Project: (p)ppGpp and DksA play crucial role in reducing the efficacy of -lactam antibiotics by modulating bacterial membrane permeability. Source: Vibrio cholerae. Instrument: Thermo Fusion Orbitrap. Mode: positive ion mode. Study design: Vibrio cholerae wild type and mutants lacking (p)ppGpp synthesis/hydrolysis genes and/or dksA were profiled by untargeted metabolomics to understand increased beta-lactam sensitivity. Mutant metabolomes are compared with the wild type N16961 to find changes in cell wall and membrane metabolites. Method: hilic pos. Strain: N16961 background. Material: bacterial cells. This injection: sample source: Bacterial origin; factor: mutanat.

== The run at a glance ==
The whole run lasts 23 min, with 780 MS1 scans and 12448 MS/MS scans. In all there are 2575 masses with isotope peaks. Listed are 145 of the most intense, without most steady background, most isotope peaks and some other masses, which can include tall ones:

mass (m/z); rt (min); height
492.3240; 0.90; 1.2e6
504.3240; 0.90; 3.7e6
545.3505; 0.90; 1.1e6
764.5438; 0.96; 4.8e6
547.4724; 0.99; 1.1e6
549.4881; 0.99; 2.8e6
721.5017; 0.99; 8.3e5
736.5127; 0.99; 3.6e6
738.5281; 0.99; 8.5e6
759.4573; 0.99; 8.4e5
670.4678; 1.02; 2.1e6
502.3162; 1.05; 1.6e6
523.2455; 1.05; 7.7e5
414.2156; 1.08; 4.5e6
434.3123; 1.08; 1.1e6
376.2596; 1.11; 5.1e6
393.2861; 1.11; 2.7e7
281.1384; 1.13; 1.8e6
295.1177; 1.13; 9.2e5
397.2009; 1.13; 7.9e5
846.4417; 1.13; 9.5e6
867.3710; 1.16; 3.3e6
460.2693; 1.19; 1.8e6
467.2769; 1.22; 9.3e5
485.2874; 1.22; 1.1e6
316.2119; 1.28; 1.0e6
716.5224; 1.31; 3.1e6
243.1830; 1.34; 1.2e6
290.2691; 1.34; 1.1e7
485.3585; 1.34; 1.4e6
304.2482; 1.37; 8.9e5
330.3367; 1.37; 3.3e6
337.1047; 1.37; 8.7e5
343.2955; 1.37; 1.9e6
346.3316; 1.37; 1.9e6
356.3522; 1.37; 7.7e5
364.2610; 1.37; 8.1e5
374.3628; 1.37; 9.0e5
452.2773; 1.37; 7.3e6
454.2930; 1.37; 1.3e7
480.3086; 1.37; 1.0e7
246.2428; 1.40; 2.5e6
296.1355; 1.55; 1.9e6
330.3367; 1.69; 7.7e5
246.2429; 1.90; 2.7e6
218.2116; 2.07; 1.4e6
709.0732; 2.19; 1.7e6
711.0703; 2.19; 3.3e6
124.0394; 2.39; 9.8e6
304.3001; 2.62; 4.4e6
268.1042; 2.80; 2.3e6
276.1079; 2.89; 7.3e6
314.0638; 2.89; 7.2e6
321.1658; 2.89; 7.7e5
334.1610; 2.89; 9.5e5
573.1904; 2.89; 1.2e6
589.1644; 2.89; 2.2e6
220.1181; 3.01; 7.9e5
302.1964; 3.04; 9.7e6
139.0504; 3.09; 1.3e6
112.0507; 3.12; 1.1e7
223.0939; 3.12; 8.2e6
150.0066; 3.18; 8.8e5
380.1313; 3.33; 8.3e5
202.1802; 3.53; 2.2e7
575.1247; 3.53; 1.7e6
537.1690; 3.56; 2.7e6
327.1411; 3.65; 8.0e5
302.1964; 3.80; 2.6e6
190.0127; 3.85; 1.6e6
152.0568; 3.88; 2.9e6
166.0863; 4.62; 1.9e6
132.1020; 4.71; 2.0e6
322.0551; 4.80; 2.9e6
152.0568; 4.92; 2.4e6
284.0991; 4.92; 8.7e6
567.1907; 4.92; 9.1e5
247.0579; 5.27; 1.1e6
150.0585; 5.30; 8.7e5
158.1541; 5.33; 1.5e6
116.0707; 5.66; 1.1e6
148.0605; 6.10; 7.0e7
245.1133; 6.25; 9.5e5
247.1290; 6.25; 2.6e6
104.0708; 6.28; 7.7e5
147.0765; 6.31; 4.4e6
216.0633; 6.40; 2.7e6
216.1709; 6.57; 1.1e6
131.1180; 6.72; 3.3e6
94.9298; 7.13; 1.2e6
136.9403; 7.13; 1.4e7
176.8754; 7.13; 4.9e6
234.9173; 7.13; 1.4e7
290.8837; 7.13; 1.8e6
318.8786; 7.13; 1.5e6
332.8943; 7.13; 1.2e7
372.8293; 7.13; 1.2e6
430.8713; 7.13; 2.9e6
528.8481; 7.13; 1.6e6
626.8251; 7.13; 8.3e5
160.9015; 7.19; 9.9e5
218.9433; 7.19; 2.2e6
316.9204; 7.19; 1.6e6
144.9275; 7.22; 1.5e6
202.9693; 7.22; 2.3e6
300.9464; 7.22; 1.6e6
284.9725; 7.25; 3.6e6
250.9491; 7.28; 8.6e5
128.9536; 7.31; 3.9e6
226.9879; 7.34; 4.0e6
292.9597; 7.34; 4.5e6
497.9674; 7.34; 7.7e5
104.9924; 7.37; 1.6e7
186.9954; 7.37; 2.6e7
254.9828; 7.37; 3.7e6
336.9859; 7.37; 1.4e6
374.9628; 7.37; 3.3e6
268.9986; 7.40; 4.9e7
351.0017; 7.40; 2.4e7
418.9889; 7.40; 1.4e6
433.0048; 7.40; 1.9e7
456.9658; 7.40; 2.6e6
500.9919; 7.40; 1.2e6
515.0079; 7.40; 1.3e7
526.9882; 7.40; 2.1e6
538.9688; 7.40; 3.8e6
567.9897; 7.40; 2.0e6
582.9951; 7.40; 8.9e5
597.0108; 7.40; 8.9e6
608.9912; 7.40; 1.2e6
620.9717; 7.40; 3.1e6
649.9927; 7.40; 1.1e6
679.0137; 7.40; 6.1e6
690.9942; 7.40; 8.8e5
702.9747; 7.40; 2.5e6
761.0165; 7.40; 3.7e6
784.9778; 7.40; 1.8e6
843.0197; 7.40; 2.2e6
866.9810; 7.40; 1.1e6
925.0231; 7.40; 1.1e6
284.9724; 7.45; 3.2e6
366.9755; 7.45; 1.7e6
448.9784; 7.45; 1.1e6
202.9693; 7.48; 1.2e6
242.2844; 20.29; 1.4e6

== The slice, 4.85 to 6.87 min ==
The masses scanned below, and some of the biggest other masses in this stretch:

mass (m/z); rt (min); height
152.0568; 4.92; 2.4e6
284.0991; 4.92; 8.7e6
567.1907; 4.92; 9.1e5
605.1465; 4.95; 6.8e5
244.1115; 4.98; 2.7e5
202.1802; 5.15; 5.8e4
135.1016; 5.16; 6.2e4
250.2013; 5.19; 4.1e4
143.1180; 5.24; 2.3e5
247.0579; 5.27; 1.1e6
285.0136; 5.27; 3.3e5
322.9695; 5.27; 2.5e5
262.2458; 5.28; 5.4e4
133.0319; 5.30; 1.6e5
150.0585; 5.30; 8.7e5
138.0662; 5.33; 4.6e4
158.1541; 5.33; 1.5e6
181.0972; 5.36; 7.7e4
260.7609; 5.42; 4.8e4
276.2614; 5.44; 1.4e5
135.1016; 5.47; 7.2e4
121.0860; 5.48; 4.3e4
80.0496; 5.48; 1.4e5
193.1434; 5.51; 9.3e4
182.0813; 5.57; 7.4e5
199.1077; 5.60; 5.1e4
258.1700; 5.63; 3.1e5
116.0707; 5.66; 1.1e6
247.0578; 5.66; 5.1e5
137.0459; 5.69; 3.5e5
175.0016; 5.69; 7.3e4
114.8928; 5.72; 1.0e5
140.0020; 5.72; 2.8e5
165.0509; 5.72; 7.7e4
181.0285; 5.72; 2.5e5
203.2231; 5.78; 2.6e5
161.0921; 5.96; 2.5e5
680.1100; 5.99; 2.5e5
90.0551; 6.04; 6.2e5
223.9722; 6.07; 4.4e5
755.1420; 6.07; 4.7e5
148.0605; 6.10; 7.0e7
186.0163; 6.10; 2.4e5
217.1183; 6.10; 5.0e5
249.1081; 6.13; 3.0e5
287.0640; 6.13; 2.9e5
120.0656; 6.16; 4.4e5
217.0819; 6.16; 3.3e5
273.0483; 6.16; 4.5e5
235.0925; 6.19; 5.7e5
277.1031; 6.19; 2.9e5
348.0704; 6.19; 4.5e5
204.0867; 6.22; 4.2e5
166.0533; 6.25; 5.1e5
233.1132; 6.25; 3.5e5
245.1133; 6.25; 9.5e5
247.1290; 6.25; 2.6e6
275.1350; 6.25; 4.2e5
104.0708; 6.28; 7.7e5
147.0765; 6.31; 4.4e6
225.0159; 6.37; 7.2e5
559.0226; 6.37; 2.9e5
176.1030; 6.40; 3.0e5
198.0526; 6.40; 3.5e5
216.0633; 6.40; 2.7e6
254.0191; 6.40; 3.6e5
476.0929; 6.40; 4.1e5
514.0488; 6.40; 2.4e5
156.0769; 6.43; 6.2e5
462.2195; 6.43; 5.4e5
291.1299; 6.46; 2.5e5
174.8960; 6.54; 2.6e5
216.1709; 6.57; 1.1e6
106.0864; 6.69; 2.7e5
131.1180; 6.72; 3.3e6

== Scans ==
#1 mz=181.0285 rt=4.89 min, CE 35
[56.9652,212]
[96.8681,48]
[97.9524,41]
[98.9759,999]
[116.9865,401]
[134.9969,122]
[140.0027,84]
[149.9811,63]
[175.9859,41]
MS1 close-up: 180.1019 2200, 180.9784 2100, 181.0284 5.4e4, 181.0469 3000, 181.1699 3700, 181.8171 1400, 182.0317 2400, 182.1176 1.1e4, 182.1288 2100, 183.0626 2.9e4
Likely inorganic or metal-containing ion.

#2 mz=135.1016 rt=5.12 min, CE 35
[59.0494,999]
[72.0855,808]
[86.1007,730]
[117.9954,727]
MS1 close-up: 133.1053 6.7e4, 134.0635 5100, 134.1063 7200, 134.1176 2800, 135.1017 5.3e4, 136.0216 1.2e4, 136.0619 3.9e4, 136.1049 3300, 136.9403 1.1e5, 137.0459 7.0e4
Ion C6H15O3+, likely [M+H]+ of C6H14O3; structure open. Much of the strong signal is not assigned to this ion.

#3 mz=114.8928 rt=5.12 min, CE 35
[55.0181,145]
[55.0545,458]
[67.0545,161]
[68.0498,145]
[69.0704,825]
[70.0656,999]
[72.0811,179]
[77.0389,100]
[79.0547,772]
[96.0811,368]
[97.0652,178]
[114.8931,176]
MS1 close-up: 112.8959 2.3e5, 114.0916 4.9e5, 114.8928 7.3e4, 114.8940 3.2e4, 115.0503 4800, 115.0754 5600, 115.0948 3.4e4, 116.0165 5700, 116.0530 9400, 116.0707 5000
No confident formula. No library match. The spectrum may be mixed.

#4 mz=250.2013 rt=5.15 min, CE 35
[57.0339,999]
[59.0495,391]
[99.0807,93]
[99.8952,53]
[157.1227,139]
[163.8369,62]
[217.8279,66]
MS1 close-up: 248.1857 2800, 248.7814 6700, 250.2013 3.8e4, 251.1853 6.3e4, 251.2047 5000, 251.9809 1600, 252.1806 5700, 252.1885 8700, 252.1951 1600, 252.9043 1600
Best ion formula, uncertain: C12H28NO4+.
Candidates for C12H24O4 [M+NH4]+, with the chance of each: C=CCOCC(C)OCC(C)OCC(C)O, p=0.31; 2-[2-(2-prop-2-enoxypropoxy)propoxy]propan-1-ol, C=CCOC(C)COC(C)COC(C)CO, p=0.05; other, p=0.64
Assigned peaks: m/z 57.0339 C3H5O+; m/z 59.0495 C3H7O+; m/z 99.0807 C6H11O+; m/z 157.1227 C9H17O2+

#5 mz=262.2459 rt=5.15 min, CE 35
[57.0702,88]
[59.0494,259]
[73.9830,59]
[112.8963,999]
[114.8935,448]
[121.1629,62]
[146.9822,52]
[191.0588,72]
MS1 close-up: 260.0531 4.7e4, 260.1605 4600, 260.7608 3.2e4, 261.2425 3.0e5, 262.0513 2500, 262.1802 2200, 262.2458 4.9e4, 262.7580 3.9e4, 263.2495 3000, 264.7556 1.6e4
The ion is C15H33O3+. What was isolated is the M+1 isotope of that ion.

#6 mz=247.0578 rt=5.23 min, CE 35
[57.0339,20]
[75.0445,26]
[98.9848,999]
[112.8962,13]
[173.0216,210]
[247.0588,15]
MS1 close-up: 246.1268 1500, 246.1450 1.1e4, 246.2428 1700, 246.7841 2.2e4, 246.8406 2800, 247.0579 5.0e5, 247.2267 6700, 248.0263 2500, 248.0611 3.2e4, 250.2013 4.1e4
[M+H]+ of C6H15O8P, probably glycero-3-phospho-(1'-glycerol), O=P(O)(OCC(O)CO)OCC(O)CO.
Candidates for C6H15O8P [M+H]+, with the chance of each: glycero-3-phospho-(1'-glycerol), O=P(O)(OCC(O)CO)OCC(O)CO, p=0.72; O=P(O)(OCC(O)CO)OC(CO)CO, p=0.04; other, p=0.24
Assigned peaks: m/z 98.9848 H4O4P+; m/z 173.0216 C3H10O6P+ (C3H6O2 lost); m/z 247.0588 precursor

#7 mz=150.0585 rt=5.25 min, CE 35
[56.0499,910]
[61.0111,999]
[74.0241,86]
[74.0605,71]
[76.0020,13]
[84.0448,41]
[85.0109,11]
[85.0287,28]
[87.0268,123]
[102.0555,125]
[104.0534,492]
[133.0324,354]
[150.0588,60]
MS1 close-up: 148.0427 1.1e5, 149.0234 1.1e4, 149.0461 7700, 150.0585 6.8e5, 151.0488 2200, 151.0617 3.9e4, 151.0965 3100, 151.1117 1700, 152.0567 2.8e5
C5H11NO2S, seen as [M+H]+. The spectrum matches Methionine, CSCCC(N)C(=O)O (MSI level 2). Belongs to Organic acids and derivatives > Carboxylic acids and derivatives.
Assigned peaks: m/z 56.0499 C3H6N+ (C2H6O2S lost); m/z 61.0111 C2H5S+ (C3H7NO2 lost); m/z 74.0241 C2H4NO2+ (C3H8S lost); m/z 74.0605 C3H8NO+ (C2H4OS lost); m/z 84.0448 C4H6NO+; m/z 85.0287 C4H5O2+; m/z 87.0268 C4H7S+ (CH5NO2 lost); m/z 102.0555 C4H8NO2+ (CH4S lost); m/z 104.0534 C4H10NS+ (CH2O2 lost); m/z 133.0324 C5H9O2S+ (NH3 lost); m/z 150.0588 precursor

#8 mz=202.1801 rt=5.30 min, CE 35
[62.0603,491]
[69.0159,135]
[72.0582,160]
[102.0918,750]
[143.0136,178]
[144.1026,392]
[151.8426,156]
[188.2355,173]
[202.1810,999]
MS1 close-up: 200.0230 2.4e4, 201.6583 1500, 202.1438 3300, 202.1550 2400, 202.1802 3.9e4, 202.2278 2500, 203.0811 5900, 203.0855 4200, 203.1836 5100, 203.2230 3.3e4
[M+H]+ of C11H23NO2, probably 4-Hydroxy-1-(2-hydroxyethyl)-2,2,6,6-tetramethylpiperidine, CC1(C)CC(O)CC(C)(C)N1CCO.
Candidates for C11H23NO2 [M+H]+, with the chance of each: 4-Hydroxy-1-(2-hydroxyethyl)-2,2,6,6-tetramethylpiperidine, CC1(C)CC(O)CC(C)(C)N1CCO, p=0.82; other, p=0.18
Assigned peaks: m/z 62.0603 C2H8NO+; m/z 102.0918 C5H12NO+; m/z 144.1026 C7H14NO2+ (C4H10 lost); m/z 202.1810 precursor

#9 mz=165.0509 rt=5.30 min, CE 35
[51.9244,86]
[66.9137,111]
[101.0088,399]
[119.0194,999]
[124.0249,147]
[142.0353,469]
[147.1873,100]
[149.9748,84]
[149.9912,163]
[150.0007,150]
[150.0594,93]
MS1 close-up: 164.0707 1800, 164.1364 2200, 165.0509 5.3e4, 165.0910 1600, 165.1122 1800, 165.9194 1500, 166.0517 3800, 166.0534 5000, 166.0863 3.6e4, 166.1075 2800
Reads as magnesium adduct ion (MgC6H9N2O2+).

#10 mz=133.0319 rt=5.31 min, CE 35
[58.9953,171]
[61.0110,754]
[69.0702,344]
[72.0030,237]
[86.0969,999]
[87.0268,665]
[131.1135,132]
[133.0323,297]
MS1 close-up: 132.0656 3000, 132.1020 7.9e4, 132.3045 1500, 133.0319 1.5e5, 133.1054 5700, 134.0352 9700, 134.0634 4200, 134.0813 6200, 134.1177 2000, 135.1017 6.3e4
Appears at about the same time as scan 7, and together they fit one molecule, C5H11NO2S, as [M+H]+ there and [M+H-NH3]+ here. From this scan alone: Mass differences fit CH2O2 to 87.0268. No confident formula. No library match.

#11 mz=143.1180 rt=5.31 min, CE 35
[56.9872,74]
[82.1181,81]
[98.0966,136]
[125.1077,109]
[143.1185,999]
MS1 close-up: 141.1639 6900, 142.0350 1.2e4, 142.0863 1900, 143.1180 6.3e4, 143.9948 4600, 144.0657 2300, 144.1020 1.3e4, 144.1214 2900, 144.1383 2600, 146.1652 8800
The ion is C7H15N2O+. Likely class: Carboxylic acids and derivatives.
Assigned peaks: m/z 98.0966 C6H12N+ (CH3NO lost); m/z 125.1077 C7H13N2+ (H2O lost); m/z 143.1185 precursor

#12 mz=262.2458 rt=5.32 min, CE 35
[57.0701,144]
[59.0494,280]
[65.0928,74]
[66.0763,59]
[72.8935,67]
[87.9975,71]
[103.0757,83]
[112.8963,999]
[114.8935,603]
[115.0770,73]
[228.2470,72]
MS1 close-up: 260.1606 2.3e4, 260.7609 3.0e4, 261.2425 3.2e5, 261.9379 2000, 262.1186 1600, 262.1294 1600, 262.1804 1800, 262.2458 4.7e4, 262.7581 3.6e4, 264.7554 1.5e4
The ion is C15H33O3+. What was isolated is the M+1 isotope of that ion.

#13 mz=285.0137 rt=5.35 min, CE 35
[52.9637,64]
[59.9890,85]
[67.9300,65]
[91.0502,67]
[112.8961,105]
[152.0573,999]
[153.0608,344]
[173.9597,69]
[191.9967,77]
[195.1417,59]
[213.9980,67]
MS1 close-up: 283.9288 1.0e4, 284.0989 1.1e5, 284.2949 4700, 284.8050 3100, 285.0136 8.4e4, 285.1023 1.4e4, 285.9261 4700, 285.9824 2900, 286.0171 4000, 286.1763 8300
Appears at about the same time as scan 6, and the two masses fit one molecule, C6H15O8P, as [M+H]+ there and [M+K]+ here. So this ion is probably C6H15KO8P+.

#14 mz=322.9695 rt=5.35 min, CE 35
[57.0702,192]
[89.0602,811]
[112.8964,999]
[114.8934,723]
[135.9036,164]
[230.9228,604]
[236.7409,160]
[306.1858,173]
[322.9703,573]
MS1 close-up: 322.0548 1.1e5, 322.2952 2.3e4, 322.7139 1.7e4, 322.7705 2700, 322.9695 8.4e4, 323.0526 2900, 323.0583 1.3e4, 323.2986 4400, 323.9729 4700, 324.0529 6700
Likely inorganic or metal-containing ion.

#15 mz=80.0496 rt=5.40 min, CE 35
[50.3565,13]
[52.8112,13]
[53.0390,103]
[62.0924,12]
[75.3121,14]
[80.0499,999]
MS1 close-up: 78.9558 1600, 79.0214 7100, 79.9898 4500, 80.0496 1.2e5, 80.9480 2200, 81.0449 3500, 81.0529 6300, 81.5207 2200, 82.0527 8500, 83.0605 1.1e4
The ion is C5H6N+.
Assigned peaks: m/z 53.0390 C4H5+ (HCN lost); m/z 80.0499 precursor

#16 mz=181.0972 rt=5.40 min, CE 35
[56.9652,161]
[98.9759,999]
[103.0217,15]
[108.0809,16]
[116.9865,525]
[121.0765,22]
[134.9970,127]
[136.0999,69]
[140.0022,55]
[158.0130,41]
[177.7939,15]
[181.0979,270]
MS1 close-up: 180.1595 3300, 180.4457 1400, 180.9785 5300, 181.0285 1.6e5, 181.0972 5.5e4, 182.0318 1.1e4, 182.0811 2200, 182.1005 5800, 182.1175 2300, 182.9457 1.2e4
The ion is C9H13N2O2+. Another ion of the same compound would help confirm this. Much of the strong signal is not assigned to this ion. The spectrum may be mixed.

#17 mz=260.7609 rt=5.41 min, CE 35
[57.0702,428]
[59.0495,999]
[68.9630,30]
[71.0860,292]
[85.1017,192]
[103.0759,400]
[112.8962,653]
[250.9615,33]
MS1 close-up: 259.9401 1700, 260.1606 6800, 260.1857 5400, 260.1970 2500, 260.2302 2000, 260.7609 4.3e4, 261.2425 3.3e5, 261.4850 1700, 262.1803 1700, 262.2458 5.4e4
No confident formula. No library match. The spectrum may be mixed.

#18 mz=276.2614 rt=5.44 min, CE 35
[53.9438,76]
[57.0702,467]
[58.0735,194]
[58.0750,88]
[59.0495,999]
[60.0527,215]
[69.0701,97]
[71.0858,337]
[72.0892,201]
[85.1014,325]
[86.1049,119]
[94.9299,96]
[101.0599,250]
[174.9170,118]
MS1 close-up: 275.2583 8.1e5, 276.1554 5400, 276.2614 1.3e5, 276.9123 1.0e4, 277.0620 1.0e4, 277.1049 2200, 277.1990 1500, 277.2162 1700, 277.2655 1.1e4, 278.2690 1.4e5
Ion C16H35O3+, likely [M+H]+ of C16H34O3; structure open. What was isolated is the M+1 isotope of that ion.

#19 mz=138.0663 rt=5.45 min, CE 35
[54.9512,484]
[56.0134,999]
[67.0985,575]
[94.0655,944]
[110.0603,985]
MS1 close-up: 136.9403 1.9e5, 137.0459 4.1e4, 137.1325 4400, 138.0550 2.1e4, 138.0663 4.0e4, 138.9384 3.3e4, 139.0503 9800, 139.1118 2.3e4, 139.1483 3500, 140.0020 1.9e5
The ion is C6H8N3O+.

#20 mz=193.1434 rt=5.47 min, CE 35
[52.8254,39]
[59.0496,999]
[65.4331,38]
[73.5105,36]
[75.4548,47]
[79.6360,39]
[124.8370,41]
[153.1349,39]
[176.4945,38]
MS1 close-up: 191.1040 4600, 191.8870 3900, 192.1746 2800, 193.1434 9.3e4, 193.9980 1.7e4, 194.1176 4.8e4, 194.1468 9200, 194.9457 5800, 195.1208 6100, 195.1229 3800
The ion is C9H21O4+.
Assigned peaks: m/z 59.0496 C3H7O+

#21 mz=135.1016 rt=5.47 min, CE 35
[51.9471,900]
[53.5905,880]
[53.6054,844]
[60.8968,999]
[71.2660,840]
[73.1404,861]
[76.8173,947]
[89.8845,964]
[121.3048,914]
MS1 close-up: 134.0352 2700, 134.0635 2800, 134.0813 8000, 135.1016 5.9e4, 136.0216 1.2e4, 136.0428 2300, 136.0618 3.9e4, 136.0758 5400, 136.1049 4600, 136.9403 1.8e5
Best ion formula, uncertain: C6H15O3+. Much of the strong signal is not assigned to this ion.

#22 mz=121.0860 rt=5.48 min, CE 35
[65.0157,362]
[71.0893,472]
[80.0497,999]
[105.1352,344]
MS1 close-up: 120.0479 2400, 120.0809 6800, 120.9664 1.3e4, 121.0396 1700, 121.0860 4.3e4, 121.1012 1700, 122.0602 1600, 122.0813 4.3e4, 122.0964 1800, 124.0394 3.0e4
Ion C5H13O3+, likely [M+H]+ of C5H12O3; structure open. Much of the strong signal is not assigned to this ion.

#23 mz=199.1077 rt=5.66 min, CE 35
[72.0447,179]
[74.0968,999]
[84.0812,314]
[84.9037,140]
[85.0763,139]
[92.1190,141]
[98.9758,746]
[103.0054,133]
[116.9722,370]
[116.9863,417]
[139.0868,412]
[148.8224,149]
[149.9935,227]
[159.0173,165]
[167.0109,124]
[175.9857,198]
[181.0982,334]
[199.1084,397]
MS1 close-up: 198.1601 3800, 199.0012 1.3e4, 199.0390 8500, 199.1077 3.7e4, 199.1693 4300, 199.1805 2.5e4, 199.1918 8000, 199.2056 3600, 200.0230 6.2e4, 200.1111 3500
Best ion formula, uncertain: C9H15N2O3+. The spectrum may be mixed.

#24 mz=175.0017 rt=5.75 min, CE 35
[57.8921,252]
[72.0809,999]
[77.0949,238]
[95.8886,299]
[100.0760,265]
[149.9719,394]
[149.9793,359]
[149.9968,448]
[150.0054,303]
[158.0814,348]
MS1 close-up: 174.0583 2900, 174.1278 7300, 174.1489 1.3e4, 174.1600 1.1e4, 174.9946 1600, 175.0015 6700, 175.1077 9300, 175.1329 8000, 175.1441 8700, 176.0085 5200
Best ion formula, uncertain: C5H4KN4O+. Another ion of the same compound would help confirm this. Much of the strong signal is not assigned to this ion. The spectrum may be mixed.

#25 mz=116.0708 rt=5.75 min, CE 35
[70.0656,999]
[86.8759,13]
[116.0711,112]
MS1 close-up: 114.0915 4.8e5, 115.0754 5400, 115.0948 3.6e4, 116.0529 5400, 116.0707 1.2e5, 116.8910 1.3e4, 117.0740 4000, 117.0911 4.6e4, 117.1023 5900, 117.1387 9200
Ion C5H10NO2+, likely [M+H]+ of C5H9NO2; structure open. Likely class: Carboxylic acids and derivatives. This scan alone may not settle the call.
Candidates for C5H9NO2 [M+H]+, with the chance of each: Proline, O=C(O)C1CCCN1, p=0.33; other, p=0.67
Assigned peaks: m/z 70.0656 C4H8N+ (CH2O2 lost); m/z 116.0711 precursor

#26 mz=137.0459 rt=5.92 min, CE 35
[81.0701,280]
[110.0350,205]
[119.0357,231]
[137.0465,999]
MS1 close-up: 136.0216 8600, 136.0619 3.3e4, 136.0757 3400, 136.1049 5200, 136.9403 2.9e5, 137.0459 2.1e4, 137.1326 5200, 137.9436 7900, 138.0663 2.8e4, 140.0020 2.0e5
The ion is C5H5N4O+. The spectrum may be mixed.
Assigned peaks: m/z 110.0350 C4H4N3O+ (HCN lost); m/z 119.0357 C5H3N4+ (H2O lost); m/z 137.0465 precursor

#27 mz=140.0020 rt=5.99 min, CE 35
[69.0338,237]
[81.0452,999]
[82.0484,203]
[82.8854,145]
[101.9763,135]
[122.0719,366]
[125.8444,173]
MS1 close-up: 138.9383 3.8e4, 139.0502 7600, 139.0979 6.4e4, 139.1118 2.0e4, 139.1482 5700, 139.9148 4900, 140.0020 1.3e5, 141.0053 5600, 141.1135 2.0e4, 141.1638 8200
No confident formula. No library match.

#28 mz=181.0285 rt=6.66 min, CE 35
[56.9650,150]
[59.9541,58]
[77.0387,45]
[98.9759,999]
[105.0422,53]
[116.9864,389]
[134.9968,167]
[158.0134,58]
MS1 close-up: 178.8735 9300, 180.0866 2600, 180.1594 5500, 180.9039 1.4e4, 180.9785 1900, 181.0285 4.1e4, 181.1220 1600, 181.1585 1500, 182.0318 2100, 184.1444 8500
Likely inorganic or metal-containing ion.

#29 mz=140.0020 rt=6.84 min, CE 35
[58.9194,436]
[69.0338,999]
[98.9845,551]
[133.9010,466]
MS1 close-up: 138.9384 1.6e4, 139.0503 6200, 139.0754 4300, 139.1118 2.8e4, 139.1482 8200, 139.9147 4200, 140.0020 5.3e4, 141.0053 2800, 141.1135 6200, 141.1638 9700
Likely inorganic or metal-containing ion.

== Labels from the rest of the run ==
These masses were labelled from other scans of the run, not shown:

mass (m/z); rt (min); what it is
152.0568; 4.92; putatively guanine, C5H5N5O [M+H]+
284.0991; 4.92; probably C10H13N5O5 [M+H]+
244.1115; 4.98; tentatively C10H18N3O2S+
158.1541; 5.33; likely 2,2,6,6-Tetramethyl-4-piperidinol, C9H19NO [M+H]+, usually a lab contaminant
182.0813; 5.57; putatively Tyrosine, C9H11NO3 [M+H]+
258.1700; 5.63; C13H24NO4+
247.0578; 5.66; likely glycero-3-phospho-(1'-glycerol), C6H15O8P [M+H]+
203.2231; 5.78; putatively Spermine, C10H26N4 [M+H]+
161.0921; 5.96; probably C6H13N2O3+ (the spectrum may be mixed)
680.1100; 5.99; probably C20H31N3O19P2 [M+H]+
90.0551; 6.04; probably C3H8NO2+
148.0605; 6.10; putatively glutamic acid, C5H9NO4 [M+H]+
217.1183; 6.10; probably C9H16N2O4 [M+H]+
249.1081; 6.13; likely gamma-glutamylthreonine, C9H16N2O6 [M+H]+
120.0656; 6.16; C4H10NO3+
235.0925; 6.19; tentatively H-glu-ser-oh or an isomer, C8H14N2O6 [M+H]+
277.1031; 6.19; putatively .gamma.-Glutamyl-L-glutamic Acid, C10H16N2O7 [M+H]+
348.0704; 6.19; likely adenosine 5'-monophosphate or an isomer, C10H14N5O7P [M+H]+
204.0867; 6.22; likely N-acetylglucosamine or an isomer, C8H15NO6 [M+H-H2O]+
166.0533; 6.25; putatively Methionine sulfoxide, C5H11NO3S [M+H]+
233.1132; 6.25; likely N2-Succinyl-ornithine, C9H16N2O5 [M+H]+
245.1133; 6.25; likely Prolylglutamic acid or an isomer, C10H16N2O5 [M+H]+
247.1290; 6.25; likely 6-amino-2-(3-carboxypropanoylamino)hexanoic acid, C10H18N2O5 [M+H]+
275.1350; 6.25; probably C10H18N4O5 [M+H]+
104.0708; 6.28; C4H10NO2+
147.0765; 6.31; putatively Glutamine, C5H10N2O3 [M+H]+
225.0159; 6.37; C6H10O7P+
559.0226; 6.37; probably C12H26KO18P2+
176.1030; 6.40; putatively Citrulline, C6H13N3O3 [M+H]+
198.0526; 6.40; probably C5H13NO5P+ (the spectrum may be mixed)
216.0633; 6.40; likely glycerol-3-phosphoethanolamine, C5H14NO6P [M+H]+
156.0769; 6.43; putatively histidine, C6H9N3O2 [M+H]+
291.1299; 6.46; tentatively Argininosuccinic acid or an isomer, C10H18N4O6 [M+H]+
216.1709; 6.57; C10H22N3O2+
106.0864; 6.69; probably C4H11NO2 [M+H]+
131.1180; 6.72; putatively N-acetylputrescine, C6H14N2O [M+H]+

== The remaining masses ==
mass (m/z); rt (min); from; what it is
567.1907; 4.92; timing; probably [2M+H]+ of the molecule that gives 284.0991 (C10H13N5O5)
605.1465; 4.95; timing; probably [2M+K]+ of the molecule that gives 284.0991 (C10H13N5O5)
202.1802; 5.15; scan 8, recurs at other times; likely 4-Hydroxy-1-(2-hydroxyethyl)-2,2,6,6-tetramethylpiperidine, C11H23NO2 [M+H]+, usually a lab contaminant (perhaps background, or a peak's tail)
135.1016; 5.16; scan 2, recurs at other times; probably C6H14O3 [M+H]+ (the spectrum may be mixed) (perhaps background, or a peak's tail)
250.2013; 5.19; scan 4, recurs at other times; tentatively C12H28NO4+ (perhaps background, or a peak's tail)
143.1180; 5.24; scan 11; C7H15N2O+
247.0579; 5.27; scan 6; likely glycero-3-phospho-(1'-glycerol), C6H15O8P [M+H]+
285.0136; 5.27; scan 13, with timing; probably [M+K]+ of the molecule that gives 247.0579 (likely glycero-3-phospho-(1'-glycerol))
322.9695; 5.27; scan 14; probably an inorganic or metal-containing ion
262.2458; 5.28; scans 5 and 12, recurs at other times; perhaps an isotope peak of C15H33O3+ (perhaps background, or a peak's tail)
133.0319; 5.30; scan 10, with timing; probably [M+H-NH3]+ of the molecule that gives 150.0585 (putatively Methionine)
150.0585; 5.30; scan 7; putatively Methionine, C5H11NO2S [M+H]+
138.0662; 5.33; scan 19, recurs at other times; probably C6H8N3O+ (perhaps background, or a peak's tail)
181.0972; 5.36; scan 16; probably C9H13N2O2+ (the spectrum may be mixed)
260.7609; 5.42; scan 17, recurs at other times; not assigned (perhaps background, or a peak's tail)
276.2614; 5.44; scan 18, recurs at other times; perhaps an isotope peak of C16H35O3+ (perhaps background, or a peak's tail)
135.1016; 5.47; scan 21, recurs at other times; tentatively C6H15O3+ (the spectrum may be mixed) (perhaps background, or a peak's tail)
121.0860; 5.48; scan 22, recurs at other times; probably C5H12O3 [M+H]+ (the spectrum may be mixed) (perhaps background, or a peak's tail)
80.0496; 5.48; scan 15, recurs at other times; C5H6N+ (perhaps background, or a peak's tail)
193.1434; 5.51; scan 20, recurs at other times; C9H21O4+ (perhaps background, or a peak's tail)
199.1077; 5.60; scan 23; tentatively C9H15N2O3+ (the spectrum may be mixed)
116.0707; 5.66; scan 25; probably C5H9NO2 [M+H]+
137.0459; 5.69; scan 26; C5H5N4O+ (the spectrum may be mixed)
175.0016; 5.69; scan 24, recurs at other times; tentatively C5H4KN4O+ (the spectrum may be mixed) (perhaps background, or a peak's tail)
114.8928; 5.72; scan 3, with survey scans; probably an isotope peak of 112.8959
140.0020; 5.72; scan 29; probably an inorganic or metal-containing ion
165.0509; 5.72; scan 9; probably a magnesium adduct ion
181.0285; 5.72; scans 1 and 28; probably an inorganic or metal-containing ion
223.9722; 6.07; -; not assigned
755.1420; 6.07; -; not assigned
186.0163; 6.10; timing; probably [M+K]+ of the molecule that gives 148.0605 (putatively glutamic acid)
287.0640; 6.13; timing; probably [M+K]+ of the molecule that gives 249.1081 (likely gamma-glutamylthreonine)
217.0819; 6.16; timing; probably [M+H-H2O]+ of the molecule that gives 235.0925 (tentatively H-glu-ser-oh or an isomer)
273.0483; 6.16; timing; probably [M+K]+ of the molecule that gives 235.0925 (tentatively H-glu-ser-oh or an isomer)
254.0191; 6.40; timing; probably [M+K]+ of the molecule that gives 216.0633 (likely glycerol-3-phosphoethanolamine)
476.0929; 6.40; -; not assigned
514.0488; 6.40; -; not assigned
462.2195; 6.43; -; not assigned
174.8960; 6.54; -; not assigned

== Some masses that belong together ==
- At 4.92 min, 3 masses probably come from one molecule, C10H13N5O5: 284.0991 [M+H]+, 567.1907 [2M+H]+ and 605.1465 [2M+K]+.
- At 5.27 min, 2 masses probably come from one molecule, likely glycero-3-phospho-(1'-glycerol) (C6H15O8P): 247.0579 [M+H]+ and 285.0136 [M+K]+.
- At 5.30 min, 2 masses probably come from one molecule, putatively Methionine (C5H11NO2S): 150.0585 [M+H]+ and 133.0319 [M+H-NH3]+.
- At 6.10 min, 2 masses probably come from one molecule, putatively glutamic acid (C5H9NO4): 148.0605 [M+H]+ and 186.0163 [M+K]+.
- At 6.13 min, 2 masses probably come from one molecule, likely gamma-glutamylthreonine (C9H16N2O6): 249.1081 [M+H]+ and 287.0640 [M+K]+.
- At 6.19 min, 3 masses probably come from one molecule, tentatively H-glu-ser-oh or an isomer (C8H14N2O6): 235.0925 [M+H]+, 273.0483 [M+K]+ and 217.0819 [M+H-H2O]+.
- At 6.40 min, 2 masses probably come from one molecule, likely glycerol-3-phosphoethanolamine (C5H14NO6P): 216.0633 [M+H]+ and 254.0191 [M+K]+.